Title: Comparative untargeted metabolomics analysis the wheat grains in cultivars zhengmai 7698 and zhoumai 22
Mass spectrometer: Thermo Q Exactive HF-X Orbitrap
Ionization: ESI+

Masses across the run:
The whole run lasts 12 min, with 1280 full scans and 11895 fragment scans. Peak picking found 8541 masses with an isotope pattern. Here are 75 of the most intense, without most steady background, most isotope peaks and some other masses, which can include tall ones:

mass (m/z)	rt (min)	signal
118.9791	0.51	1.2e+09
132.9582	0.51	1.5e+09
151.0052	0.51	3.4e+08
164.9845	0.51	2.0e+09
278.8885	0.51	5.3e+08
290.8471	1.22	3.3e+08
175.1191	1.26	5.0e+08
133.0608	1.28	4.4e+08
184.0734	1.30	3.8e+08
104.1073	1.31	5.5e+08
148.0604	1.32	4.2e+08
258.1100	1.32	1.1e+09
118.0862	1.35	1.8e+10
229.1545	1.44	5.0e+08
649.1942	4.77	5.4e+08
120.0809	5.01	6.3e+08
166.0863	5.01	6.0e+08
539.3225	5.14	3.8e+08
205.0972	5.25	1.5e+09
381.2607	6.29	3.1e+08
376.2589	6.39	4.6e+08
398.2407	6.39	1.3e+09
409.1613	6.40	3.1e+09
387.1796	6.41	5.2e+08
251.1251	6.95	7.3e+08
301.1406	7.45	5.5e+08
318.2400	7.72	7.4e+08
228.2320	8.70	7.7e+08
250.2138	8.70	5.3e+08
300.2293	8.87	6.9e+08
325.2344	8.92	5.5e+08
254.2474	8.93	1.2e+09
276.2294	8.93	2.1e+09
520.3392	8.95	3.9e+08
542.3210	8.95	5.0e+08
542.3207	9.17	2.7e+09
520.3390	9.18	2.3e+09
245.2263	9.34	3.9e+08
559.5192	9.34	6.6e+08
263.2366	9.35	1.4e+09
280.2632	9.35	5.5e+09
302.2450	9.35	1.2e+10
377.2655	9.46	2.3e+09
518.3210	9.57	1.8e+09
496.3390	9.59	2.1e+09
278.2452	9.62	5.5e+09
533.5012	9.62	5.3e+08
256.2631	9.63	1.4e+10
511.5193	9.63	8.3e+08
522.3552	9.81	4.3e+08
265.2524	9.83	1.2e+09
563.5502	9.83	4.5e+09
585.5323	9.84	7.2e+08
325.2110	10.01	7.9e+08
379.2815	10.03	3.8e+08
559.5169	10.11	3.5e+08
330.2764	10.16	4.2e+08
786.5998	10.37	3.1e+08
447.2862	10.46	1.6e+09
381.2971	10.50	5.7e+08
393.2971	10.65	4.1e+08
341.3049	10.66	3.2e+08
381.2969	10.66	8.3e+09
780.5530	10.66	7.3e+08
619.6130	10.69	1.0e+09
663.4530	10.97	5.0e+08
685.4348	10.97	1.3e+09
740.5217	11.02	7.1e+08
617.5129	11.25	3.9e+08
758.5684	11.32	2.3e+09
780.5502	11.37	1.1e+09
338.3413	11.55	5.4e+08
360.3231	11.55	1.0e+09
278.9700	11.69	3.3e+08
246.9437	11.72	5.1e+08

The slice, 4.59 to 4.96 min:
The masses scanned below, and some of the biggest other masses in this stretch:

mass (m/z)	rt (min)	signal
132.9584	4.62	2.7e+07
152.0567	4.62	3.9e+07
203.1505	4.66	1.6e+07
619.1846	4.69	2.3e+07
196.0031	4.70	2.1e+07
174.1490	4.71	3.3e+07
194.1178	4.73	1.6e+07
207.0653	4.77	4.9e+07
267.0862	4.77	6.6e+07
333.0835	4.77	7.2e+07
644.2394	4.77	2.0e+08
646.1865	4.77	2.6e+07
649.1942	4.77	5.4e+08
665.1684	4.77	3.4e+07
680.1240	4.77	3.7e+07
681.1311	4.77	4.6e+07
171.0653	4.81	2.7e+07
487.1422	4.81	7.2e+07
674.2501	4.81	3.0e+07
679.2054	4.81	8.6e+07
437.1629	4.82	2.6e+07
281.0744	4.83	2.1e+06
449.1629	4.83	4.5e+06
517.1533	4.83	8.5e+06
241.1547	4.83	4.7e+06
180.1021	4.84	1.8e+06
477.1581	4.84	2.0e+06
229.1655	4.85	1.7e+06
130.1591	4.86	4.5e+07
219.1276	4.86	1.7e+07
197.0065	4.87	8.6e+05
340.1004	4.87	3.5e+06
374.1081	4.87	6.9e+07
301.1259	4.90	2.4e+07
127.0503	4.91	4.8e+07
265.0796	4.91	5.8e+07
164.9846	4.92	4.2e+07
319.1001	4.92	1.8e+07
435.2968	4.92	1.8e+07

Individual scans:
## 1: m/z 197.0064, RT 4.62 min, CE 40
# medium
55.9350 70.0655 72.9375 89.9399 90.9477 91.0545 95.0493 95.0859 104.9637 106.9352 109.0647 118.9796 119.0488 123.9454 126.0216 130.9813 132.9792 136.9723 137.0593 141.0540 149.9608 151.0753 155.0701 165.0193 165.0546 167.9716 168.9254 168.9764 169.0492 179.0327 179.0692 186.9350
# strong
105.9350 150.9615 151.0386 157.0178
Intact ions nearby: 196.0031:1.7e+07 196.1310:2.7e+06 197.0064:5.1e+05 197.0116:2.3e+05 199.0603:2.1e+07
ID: No formula scored well. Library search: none. The spectrum may be mixed.

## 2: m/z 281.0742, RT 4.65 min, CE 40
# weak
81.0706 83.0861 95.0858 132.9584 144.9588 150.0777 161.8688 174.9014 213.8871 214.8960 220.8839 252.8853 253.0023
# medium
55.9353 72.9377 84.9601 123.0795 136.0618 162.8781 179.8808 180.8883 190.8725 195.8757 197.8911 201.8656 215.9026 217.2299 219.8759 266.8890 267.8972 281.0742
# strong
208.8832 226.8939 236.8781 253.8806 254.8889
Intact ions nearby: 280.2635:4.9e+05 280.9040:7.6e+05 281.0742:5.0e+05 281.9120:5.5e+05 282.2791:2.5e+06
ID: Reads as inorganic or metal-containing ion. The spectrum may be mixed.

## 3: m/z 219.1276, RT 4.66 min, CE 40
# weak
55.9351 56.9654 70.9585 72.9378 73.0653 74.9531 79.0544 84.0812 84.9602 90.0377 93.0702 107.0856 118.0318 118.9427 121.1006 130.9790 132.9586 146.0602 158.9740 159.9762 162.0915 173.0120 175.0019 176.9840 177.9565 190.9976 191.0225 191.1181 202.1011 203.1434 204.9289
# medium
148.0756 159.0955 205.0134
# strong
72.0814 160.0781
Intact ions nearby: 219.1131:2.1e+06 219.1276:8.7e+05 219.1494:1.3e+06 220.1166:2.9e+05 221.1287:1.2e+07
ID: Likely formula C8H18N4OS ([M+H]+, ion C8H19N4OS+). Likely class: Carboxylic acids and derivatives. A better scan would help confirm this. The spectrum may be mixed.

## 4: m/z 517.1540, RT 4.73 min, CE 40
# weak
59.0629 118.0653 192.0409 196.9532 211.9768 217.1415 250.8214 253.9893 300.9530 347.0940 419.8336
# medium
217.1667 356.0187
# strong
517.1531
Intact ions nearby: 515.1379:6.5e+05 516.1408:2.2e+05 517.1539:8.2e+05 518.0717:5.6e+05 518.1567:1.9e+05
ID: Ion formula C20H30NaO14+; adduct and structure open. A better scan would help confirm this.

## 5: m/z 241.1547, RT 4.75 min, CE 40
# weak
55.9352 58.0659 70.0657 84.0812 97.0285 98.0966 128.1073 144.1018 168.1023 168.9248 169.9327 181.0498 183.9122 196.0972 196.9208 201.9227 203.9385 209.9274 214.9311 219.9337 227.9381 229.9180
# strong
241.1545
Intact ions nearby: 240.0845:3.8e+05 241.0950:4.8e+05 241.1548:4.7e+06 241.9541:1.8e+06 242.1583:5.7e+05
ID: Mass differences fit C2H7N to 196.0972. Tentative composition C12H21N2O3+.

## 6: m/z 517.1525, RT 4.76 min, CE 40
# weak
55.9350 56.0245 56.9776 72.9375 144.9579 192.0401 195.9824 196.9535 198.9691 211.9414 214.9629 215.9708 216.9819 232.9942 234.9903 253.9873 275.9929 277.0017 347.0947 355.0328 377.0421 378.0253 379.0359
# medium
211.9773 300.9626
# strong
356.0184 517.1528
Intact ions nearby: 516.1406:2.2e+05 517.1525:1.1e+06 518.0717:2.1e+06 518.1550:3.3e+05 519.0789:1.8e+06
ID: Reads as iron adduct ion (FeC17H37N2O10S+).

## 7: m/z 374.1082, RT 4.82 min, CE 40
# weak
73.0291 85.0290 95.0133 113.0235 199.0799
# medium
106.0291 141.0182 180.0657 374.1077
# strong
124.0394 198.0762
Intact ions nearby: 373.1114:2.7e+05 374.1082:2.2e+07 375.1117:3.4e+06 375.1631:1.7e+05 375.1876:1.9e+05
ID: Ion formula C15H20NO10+; adduct and structure open.

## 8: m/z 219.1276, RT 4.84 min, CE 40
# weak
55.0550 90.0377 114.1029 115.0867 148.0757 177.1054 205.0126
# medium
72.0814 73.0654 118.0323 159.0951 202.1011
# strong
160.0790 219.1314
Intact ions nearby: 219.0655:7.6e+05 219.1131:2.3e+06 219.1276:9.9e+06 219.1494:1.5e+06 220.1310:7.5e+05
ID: Mass differences fit NH3 to 202.1011. Low-mass fragments fit 115.0867 C5H11N2O+, 114.1029 C5H12N3+, 73.0654 C4H9O+, 72.0814 C4H10N+, 55.0550 C4H7+. Formula candidates: C8H19N4OS+, score 0.56. If right, neutral C8H18N4OS, [M+H]+. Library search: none.

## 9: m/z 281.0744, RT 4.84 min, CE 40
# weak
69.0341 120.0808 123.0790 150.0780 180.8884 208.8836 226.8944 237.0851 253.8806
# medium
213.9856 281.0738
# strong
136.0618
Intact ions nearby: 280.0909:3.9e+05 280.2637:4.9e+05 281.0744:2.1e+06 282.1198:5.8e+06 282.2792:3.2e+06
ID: Reads as inorganic or metal-containing ion. A better scan would help confirm this.

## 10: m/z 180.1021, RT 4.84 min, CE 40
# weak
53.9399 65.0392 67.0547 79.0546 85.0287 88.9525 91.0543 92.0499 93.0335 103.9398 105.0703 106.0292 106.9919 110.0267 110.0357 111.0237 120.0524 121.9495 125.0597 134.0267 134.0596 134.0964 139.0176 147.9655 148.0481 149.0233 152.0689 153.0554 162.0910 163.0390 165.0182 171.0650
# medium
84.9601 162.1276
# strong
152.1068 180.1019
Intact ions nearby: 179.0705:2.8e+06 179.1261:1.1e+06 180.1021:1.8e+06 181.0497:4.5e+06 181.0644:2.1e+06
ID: Mass differences fit CO to 152.1068. Tentatively fusaric acid, CCCCc1ccc(C(=O)O)nc1 (C10H13NO2, [M+H]+). The spectrum may be mixed.
Possible structures for C10H13NO2 [M+H]+ (probability): 0.64 fusaric acid, CCCCc1ccc(C(=O)O)nc1; 0.36 none of these

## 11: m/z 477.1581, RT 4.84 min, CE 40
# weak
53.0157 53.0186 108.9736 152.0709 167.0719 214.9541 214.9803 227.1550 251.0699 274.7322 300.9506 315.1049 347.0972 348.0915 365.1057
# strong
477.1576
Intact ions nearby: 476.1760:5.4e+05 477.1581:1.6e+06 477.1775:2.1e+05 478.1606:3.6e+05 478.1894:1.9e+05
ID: Mass differences fit C6H10O5 to 315.1049. Tentative composition C18H30NaO13+.

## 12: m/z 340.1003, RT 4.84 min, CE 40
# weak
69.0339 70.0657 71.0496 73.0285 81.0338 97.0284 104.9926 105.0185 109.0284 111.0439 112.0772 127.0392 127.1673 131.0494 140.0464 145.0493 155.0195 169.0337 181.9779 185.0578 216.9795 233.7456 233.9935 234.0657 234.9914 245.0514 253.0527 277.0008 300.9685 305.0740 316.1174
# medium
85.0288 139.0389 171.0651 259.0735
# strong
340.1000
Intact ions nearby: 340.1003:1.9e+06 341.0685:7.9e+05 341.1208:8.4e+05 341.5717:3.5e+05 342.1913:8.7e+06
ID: Low-mass fragments fit 127.0392 C6H7O3+, 105.0185 C3H5O4+, 85.0288 C4H5O2+, 81.0338 C5H5O+, 69.0339 C4H5O+. No formula scored well. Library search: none.

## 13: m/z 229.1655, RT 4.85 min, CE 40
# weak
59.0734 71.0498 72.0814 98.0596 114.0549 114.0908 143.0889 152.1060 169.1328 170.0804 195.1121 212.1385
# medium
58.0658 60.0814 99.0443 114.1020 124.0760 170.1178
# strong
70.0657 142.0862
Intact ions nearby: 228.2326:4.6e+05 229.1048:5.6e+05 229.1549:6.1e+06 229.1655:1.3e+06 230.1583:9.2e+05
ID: Low-mass fragments fit 124.0760 C7H10NO+, 114.0549 C5H8NO2+, 70.0657 C4H8N+, 60.0814 C3H10N+, 58.0658 C3H8N+. Often a marker: 70.0657 (proline immonium); isomers are possible. Formula candidates: C10H21N4O2+, score 0.90. If right, neutral C10H20N4O2, [M+H]+. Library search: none. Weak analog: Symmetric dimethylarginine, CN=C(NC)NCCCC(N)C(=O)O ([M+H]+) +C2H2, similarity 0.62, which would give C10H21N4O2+. The spectrum may be mixed.

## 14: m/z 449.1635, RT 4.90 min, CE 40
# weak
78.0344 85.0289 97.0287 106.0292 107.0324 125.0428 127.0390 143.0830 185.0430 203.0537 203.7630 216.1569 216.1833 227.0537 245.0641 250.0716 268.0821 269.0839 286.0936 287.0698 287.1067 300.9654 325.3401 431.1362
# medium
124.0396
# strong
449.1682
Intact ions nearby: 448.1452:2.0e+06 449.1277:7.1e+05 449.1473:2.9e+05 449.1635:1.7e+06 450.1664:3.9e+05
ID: Low-mass fragments fit 124.0396 C6H6NO2+, 97.0287 C5H5O2+, 85.0289 C4H5O2+, 78.0344 C5H4N+. No formula scored well. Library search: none.

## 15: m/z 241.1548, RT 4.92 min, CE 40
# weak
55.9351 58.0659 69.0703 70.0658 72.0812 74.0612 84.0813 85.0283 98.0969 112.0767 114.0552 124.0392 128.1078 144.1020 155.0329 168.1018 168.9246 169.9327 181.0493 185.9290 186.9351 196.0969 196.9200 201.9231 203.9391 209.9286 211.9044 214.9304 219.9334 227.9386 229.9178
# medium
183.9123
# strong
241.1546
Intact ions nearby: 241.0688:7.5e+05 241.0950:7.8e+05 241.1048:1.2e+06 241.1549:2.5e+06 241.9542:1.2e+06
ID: Mass differences fit C2H7N to 196.0969. Tentative composition C12H21N2O3+. The spectrum may be mixed.

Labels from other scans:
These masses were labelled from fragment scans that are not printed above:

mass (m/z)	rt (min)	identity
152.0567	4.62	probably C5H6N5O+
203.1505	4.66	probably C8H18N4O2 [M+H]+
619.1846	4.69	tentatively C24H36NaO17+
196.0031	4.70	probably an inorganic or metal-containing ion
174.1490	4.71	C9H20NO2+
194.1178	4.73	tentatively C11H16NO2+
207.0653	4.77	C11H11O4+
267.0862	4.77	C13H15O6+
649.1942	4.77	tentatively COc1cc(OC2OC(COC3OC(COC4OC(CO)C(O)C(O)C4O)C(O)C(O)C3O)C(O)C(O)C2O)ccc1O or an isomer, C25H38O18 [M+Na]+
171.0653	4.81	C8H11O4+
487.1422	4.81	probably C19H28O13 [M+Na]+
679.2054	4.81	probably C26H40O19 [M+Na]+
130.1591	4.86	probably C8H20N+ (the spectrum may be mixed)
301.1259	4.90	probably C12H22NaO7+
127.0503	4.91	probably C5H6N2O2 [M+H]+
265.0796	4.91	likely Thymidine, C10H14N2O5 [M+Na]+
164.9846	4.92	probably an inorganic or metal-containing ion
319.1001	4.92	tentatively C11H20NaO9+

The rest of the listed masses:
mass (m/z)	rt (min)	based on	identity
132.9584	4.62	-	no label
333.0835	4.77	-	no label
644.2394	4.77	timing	probably [M+NH4]+ of the molecule that gives 649.1942 (C25H38O18)
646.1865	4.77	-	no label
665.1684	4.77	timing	probably [M+K]+ of the molecule that gives 649.1942 (C25H38O18)
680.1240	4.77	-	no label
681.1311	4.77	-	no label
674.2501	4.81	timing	probably [M+NH4]+ of the molecule that gives 679.2054 (C26H40O19)
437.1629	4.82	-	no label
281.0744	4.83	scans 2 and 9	probably an inorganic or metal-containing ion
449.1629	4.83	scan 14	no label
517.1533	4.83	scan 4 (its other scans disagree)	probably C20H30NaO14+
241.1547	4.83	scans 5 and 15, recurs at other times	tentatively C12H21N2O3+ (perhaps background, or a peak's tail)
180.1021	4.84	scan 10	tentatively fusaric acid, C10H13NO2 [M+H]+ (the spectrum may be mixed)
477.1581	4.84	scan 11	tentatively C18H30NaO13+
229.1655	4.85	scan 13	no label
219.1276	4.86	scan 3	probably C8H18N4OS [M+H]+ (the spectrum may be mixed)
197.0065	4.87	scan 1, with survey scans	probably an isotope peak of 196.0031
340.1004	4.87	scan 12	no label
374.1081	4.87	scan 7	C15H20NO10+
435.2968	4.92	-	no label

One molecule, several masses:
- At 4.77 min, 3 masses probably come from one molecule, tentatively COc1cc(OC2OC(COC3OC(COC4OC(CO)C(O)C(O)C4O)C(O)C(O)C3O)C(O)C(O)C2O)ccc1O or an isomer (C25H38O18): 649.1942 [M+Na]+, 644.2394 [M+NH4]+ and 665.1684 [M+K]+.
- At 4.81 min, 2 masses probably come from one molecule, C26H40O19: 679.2054 [M+Na]+ and 674.2501 [M+NH4]+.